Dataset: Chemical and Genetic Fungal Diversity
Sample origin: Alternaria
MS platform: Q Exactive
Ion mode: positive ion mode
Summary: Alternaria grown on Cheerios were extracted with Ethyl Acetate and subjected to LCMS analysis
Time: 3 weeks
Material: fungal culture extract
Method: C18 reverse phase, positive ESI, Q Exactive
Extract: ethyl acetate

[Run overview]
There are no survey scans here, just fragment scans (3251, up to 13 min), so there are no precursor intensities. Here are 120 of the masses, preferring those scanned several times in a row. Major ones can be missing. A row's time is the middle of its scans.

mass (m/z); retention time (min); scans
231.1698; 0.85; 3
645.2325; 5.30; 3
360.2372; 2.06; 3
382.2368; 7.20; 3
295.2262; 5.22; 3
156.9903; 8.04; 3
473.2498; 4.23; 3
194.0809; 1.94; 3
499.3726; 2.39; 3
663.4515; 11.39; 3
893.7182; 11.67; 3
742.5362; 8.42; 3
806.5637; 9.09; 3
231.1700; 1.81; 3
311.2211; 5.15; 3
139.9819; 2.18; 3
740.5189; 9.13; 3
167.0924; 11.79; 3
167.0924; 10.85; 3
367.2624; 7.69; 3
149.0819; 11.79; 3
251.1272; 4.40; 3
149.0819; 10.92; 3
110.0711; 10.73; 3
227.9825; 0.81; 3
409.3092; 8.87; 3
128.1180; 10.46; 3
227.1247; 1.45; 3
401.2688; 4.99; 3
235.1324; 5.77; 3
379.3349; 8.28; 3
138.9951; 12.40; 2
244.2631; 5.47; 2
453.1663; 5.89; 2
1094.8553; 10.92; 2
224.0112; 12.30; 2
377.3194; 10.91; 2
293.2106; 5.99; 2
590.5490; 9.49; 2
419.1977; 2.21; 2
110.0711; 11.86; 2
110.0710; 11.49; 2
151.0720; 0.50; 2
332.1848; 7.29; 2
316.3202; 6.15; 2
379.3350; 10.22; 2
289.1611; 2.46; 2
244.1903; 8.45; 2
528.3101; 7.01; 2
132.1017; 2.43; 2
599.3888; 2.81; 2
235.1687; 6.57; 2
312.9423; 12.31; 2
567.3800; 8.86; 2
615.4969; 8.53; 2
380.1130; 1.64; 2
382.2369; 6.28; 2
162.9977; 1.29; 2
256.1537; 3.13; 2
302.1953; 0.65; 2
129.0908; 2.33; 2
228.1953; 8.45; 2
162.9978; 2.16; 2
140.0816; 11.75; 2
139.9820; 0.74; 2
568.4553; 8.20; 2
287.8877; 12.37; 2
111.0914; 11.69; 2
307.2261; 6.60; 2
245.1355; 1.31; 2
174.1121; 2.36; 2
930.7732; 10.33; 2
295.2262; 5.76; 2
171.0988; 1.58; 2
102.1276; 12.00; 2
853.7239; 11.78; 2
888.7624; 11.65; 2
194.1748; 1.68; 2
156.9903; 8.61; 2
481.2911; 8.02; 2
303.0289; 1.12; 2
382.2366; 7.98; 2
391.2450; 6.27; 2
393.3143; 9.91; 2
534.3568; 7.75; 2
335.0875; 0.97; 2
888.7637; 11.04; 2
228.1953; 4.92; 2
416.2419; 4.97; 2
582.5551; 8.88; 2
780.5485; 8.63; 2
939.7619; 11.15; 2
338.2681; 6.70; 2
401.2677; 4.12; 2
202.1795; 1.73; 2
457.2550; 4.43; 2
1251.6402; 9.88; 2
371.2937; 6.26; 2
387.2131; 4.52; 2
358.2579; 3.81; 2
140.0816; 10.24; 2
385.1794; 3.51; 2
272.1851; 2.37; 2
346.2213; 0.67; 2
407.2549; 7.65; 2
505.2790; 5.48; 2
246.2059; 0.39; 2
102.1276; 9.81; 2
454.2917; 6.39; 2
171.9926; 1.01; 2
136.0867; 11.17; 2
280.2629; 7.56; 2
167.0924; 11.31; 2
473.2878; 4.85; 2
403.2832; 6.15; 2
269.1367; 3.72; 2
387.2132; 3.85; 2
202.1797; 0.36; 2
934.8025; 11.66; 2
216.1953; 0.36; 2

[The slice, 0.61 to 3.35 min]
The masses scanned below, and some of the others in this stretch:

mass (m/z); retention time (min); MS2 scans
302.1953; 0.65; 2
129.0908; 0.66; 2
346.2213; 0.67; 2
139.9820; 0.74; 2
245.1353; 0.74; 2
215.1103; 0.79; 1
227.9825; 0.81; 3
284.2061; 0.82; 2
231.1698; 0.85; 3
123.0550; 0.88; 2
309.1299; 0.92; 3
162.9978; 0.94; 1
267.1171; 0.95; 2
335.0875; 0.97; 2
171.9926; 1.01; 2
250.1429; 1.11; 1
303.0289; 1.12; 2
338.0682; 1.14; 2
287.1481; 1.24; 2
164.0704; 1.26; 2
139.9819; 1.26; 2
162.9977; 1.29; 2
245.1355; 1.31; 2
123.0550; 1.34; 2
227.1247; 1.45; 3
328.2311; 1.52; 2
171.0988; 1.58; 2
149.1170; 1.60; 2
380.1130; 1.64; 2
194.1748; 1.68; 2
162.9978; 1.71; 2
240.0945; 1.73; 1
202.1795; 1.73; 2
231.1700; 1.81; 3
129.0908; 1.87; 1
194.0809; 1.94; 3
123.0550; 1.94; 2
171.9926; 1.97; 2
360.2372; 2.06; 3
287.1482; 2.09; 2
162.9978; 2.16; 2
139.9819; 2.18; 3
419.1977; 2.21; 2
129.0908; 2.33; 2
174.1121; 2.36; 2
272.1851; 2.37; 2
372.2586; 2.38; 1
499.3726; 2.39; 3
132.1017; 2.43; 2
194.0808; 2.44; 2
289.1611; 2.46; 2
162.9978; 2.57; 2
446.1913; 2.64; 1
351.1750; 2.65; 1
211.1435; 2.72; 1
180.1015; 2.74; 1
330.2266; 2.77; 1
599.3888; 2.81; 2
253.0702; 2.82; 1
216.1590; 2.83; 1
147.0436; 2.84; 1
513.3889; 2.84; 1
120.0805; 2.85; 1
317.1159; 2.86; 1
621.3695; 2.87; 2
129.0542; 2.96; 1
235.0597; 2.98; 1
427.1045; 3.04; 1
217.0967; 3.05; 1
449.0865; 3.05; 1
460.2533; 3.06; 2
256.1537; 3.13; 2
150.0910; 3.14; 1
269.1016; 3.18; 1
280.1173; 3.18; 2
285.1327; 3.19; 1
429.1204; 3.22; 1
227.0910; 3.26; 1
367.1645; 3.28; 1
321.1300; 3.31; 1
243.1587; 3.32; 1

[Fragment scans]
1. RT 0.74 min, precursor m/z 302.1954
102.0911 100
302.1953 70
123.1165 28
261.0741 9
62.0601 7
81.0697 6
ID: Tentatively CC1(C)CC(OC(=O)CCC(=O)O)CC(C)(C)N1CCO (C15H27NO5, [M+H]+). Estimated probability 0.64.
Possible structures for C15H27NO5 [M+H]+ (probability): CC1(C)CC(OC(=O)CCC(=O)O)CC(C)(C)N1CCO 0.64; CC1(C)CC(O)CC(C)(C)N1CCOC(=O)CCC(=O)O 0.05; CCON1C(C)(C)CC(OC(=O)CCC(=O)O)CC1(C)C 0.04; CC(O)N1C(C)(C)CC(OC(=O)CCC(=O)O)CC1(C)C 0.03; none of these 0.24

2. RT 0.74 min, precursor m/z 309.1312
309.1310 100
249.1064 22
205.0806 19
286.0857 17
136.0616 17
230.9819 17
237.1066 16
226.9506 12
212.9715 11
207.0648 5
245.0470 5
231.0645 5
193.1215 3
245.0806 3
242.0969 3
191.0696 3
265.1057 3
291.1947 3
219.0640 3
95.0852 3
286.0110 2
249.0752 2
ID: Best ion formula, uncertain: C12H17N6O4+. A better scan would help confirm this.

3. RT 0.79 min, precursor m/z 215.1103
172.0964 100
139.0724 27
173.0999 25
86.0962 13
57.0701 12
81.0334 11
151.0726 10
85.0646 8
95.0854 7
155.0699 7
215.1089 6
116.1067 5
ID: Ion formula C10H16NO4+; adduct and structure open. The selected precursor is its M+1 isotope peak. Estimated probability 0.93.

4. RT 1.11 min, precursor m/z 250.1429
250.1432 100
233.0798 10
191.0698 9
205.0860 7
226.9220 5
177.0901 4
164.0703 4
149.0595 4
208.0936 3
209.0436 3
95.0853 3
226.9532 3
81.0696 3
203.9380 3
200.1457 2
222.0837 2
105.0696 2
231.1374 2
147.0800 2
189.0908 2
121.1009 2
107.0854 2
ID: Mass differences fit C2H7N to 205.0860, C3H9N to 191.0698, C5H7NO3 to 121.1009. Best ion formula, uncertain: C14H20NO3+. Estimated probability 0.59.

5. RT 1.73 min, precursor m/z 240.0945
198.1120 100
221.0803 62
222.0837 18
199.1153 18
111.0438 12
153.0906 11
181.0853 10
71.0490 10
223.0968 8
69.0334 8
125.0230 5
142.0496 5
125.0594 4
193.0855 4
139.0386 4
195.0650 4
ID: Ion formula C12H15O5+; adduct and structure open. The selected precursor is its M+1 isotope peak.

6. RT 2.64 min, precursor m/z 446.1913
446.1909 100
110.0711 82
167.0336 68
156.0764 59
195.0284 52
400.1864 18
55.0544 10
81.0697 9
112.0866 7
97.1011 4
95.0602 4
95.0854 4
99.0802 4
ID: Ion C22H28N3O7+, likely [M+H]+ of C22H27N3O7; structure open. Estimated probability 0.96.

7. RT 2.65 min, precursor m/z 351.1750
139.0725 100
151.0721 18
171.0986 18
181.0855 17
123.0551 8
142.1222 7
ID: Low-mass fragments fit 142.1222 C8H16NO+, 123.0551 C6H7N2O+.

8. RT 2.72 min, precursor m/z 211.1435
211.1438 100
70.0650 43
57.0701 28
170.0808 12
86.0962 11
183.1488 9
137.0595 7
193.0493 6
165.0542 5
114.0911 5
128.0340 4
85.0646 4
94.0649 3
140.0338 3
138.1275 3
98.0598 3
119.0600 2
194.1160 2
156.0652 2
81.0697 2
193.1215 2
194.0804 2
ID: Ion C11H19N2O2+, likely [M+H]+ of C11H18N2O2; structure open. Estimated probability 0.94.
Possible structures for C11H18N2O2 [M+H]+ (probability): Cyclo(proline-leucine), CC(C)CC1NC(=O)C2CCCN2C1=O 0.29; CC(C)CC1C(=O)NC2CCCN2C1=O 0.04; none of these 0.67

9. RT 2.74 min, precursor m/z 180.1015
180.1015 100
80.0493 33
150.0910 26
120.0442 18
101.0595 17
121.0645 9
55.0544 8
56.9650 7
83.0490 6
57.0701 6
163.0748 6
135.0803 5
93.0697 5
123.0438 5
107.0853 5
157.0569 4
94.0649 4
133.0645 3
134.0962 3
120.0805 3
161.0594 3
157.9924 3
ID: Peaks explained: 150.0910 C9H12NO+, 120.0442 C7H6NO+, 80.0493 C5H6N+. Ion formula C10H14NO2+; adduct and structure open. Estimated probability 0.99.

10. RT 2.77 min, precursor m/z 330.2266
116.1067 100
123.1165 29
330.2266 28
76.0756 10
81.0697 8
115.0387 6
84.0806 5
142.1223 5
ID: Assigned product ions: 123.1165 C9H15+, 116.1067 C6H14NO+, 81.0697 C6H9+, 76.0756 C3H10NO+. Ion C17H32NO5+, likely [M+H]+ of C17H31NO5; structure open. Estimated probability 0.97.
Possible structures for C17H31NO5 [M+H]+ (probability): COCCN1C(C)(C)CC(OC(=O)CCCC(=O)O)CC1(C)C (in silico) 0.09; COCCN1C(C)(C)CC(OC(=O)CCC(=O)OC)CC1(C)C (in silico) 0.06; none of these 0.85

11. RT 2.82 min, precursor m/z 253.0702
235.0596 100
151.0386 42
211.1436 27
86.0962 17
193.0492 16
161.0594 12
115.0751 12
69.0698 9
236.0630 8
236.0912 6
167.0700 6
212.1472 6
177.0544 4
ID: Peaks explained: 235.0596 C12H11O5+, 193.0492 C10H9O4+, 151.0386 C8H7O3+. Level 4: C12H12O6 | [M+H]+.

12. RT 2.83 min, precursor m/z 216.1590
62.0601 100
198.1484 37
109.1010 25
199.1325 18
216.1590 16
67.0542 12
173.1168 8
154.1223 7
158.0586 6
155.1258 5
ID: Ion C11H22NO3+, likely [M+H]+ of C11H21NO3; structure open. Estimated probability 0.97. Class: Organonitrogen compounds.
Possible structures for C11H21NO3 [M+H]+ (probability): O=CCCCCCCCC(=O)NCCO (in silico) 0.11; CC(=O)CCCCCCC(=O)NCCO (in silico) 0.07; none of these 0.82

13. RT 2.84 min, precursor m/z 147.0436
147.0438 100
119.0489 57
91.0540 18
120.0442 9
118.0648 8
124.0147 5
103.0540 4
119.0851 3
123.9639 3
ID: Ion formula C9H7O2+; adduct and structure open. Estimated probability 1.00.

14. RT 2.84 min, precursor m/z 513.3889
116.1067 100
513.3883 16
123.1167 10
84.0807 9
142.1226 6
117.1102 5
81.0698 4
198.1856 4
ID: Ion formula C28H53N2O6+; adduct and structure open. Estimated probability 0.99.

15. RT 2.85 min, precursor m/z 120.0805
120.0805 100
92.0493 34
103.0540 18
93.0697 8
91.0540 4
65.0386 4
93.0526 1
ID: Ion formula C8H10N+; adduct and structure open. Estimated probability 1.00.

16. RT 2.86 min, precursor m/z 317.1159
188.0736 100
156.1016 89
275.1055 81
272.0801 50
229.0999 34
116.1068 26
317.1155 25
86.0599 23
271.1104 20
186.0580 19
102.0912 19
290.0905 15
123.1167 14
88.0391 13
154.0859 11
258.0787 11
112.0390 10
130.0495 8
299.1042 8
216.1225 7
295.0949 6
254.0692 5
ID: Peaks explained: 188.0736 C8H14NO2S+, 156.1016 C8H14NO2+. Ion C13H21N2O5S+, likely [M+H]+ of C13H20N2O5S; structure open. Estimated probability 0.93. Class: Carboxylic acids and derivatives.

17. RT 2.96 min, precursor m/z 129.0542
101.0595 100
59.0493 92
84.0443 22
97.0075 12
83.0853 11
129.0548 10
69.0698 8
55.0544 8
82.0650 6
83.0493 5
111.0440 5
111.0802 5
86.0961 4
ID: Fragments: 101.0595 C5H9O2+, 59.0493 C3H7O+, 55.0544 C4H7+. Ion formula C6H9O3+; adduct and structure open. Estimated probability 1.00.
Possible structures for C6H10O4 [M+H-H2O]+ (probability): Monomethyl glutaric acid, COC(=O)CCCC(=O)O 0.16; 2,2-Dimethylsuccinic acid, CC(C)(CC(=O)O)C(=O)O 0.08; adipic acid, O=C(O)CCCCC(=O)O 0.05; 2-Methylglutaric acid, CC(CCC(=O)O)C(=O)O 0.04; 2,3-dimethylsuccinic acid, CC(C(=O)O)C(C)C(=O)O 0.03; none of these 0.64

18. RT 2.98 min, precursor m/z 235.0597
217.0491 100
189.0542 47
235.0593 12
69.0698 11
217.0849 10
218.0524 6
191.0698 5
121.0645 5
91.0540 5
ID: Level 3: related to the [M+H-H2O]+ ion of Tropic acid, O=C(O)C(CO)c1ccccc1, with +C3H2O3 (+86.0004 Da). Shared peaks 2, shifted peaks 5. Ion formula C12H11O5+. The scaffold is a hypothesis.

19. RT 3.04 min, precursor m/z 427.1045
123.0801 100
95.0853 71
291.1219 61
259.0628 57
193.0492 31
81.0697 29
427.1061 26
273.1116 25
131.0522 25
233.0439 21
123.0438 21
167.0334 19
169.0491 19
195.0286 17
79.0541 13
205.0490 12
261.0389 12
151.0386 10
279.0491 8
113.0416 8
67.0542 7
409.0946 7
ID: Ion formula C19H23O9S+; adduct and structure open. Estimated probability 0.99.

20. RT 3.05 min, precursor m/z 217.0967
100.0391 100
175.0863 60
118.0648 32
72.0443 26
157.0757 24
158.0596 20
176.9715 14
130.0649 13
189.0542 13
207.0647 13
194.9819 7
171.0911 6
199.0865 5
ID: Fragments: 175.0863 C10H11N2O+, 158.0596 C10H8NO+, 157.0757 C10H9N2+, 118.0648 C8H8N+, 100.0391 C4H6NO2+, 72.0443 C3H6NO+. Ion formula C12H13N2O2+; adduct and structure open. Estimated probability 1.00. Class: Indoles and derivatives.

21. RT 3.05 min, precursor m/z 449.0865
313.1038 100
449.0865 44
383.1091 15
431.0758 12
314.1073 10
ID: Mass differences fit H2O to 431.0758. Tentatively Cyclosulfoxicurvularin, CC1CCCC2C(C(=O)c3c(O)cc(O)cc3CC(=O)O1)C(O)(C(=O)O)C[S+]2[O-] (C19H22O9S, [M+Na]+). Estimated probability 0.68.
Possible structures for C19H22O9S [M+Na]+ (probability): Cyclosulfoxicurvularin, CC1CCCC2C(C(=O)c3c(O)cc(O)cc3CC(=O)O1)C(O)(C(=O)O)C[S+]2[O-] 0.68; CC1CCCC(S(=O)CC(=O)C(=O)O)CC(=O)c2c(O)cc(O)cc2CC(=O)O1 (in silico) 0.03; none of these 0.29

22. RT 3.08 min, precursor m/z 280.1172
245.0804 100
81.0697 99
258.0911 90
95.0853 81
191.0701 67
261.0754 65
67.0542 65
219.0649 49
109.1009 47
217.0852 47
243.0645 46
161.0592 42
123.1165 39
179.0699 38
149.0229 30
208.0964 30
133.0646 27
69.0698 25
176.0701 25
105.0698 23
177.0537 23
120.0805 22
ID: Ion formula C14H18NO5+; adduct and structure open. Estimated probability 0.99.

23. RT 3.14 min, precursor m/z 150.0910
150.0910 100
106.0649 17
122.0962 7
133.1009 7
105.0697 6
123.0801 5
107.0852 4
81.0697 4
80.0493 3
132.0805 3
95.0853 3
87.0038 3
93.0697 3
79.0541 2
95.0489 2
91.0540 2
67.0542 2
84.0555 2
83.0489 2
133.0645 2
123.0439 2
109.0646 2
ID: Assigned product ions: 123.0801 C8H11O+, 122.0962 C8H12N+, 106.0649 C7H8N+, 105.0697 C8H9+. Ion formula C9H12NO+; adduct and structure open. Estimated probability 0.99.

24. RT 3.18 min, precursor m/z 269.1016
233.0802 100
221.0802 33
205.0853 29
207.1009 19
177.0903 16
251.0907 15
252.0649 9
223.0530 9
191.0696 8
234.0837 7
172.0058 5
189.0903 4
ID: Peaks explained: 233.0802 C13H13O4+, 221.0802 C12H13O4+, 207.1009 C12H15O3+, 205.0853 C12H13O3+. Ion C13H17O6+, likely [M+H]+ of C13H16O6; structure open. Estimated probability 0.98.

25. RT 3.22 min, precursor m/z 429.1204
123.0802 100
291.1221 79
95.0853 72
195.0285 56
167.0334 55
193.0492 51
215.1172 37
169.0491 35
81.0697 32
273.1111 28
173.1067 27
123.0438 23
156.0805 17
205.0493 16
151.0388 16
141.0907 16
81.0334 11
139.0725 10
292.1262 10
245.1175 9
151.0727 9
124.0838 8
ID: Ion C19H25O9S+, likely [M+H]+ of C19H24O9S; structure open. Estimated probability 0.97.

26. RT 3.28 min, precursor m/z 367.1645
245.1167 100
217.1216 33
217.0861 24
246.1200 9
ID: Assigned ions: 245.1167 C15H17O3+, 217.1216 C14H17O2+. Ion C21H23N2O4+, likely [M+H]+ of C21H22N2O4; structure open. Estimated probability 0.71.

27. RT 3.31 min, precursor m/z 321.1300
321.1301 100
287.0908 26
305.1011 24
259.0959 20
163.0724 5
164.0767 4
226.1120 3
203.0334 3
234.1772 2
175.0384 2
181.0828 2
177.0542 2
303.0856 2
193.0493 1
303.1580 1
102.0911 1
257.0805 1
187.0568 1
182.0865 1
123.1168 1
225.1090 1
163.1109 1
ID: Best ion formula, uncertain: C15H22NaO6+. Another ion of the same compound would help confirm this.

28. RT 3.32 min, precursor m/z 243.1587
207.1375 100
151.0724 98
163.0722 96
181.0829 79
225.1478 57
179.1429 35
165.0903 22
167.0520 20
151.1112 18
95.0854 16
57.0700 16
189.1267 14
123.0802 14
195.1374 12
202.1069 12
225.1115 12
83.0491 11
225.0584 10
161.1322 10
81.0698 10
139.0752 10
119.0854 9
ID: Mass differences fit H2O to 225.1478, 2 H2O to 207.1375, 3 H2O to 189.1267, CH2O2 + H2O to 179.1429. Best ion formula, uncertain: C13H23O4+.

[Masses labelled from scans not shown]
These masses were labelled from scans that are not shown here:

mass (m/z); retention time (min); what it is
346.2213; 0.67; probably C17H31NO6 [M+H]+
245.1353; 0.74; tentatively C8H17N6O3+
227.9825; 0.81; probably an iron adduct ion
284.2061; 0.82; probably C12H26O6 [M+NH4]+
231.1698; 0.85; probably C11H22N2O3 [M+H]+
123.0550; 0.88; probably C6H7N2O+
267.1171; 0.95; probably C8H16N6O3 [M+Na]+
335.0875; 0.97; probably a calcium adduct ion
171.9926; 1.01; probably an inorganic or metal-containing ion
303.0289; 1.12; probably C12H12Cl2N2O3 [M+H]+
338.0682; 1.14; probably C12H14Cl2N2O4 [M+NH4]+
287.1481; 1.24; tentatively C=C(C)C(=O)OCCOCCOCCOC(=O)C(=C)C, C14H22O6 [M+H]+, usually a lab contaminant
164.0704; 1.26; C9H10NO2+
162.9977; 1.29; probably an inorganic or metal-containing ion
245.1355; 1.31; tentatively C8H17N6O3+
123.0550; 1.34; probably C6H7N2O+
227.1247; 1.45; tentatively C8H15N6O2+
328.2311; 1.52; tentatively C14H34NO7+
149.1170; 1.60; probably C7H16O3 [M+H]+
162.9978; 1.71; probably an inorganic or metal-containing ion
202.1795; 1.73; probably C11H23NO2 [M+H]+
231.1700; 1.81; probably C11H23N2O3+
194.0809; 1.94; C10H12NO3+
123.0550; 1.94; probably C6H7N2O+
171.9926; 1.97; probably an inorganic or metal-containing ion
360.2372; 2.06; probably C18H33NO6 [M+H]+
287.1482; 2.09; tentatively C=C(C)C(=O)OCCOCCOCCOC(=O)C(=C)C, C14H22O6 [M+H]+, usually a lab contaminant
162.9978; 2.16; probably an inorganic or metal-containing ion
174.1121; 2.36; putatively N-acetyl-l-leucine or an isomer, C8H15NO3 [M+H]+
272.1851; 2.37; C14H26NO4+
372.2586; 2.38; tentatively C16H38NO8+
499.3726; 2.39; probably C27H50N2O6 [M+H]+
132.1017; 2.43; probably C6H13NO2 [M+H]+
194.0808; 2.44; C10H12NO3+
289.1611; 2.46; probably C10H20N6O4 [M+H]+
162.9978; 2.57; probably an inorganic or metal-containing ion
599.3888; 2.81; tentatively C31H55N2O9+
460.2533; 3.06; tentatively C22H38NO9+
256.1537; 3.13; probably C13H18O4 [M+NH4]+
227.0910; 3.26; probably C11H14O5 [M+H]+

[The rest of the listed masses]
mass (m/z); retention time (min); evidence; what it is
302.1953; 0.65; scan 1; tentatively CC1(C)CC(OC(=O)CCC(=O)O)CC(C)(C)N1CCO, C15H27NO5 [M+H]+, usually a lab contaminant
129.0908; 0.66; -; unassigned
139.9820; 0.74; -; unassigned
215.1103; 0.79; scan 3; perhaps an isotope peak of C10H16NO4+
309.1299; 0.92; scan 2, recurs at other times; tentatively C12H17N6O4+ (perhaps background, or a peak's tail)
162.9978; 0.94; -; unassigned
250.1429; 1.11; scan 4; tentatively C14H20NO3+
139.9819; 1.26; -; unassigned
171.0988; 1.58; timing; probably [M+Na]+ of the molecule that gives 149.1170 (C7H16O3)
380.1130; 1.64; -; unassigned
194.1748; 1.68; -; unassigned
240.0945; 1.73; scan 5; perhaps an isotope peak of C12H15O5+
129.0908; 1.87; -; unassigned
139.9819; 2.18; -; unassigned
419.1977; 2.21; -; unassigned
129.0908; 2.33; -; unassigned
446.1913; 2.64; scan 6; probably C22H27N3O7 [M+H]+
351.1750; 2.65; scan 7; unassigned
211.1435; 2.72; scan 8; probably C11H18N2O2 [M+H]+
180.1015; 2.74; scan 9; C10H14NO2+
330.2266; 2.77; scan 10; probably C17H31NO5 [M+H]+
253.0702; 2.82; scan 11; probably C12H12O6 [M+H]+
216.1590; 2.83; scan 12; probably C11H21NO3 [M+H]+
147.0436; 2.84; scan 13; C9H7O2+
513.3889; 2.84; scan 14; C28H53N2O6+
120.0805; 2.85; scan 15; C8H10N+
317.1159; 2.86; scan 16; probably C13H20N2O5S [M+H]+
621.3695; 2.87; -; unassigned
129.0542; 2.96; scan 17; C6H9O3+
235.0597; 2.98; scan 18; C12H11O5+
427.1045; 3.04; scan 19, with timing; probably [M+H]+ of the molecule that gives 449.0865 (tentatively Cyclosulfoxicurvularin)
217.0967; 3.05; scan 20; C12H13N2O2+
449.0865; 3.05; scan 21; tentatively Cyclosulfoxicurvularin, C19H22O9S [M+Na]+
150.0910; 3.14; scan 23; C9H12NO+
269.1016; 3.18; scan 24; probably C13H16O6 [M+H]+
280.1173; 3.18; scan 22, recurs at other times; C14H18NO5+ (perhaps background, or a peak's tail)
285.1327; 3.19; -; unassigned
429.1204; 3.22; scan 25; probably C19H24O9S [M+H]+
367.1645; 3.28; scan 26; probably C21H22N2O4 [M+H]+
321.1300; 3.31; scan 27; tentatively C15H22NaO6+
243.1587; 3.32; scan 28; tentatively C13H23O4+

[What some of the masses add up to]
- At 1.60 min, 2 masses probably come from one molecule, C7H16O3: 149.1170 [M+H]+ and 171.0988 [M+Na]+.
- At 3.05 min, 2 masses probably come from one molecule, tentatively Cyclosulfoxicurvularin (C19H22O9S): 449.0865 [M+Na]+ and 427.1045 [M+H]+.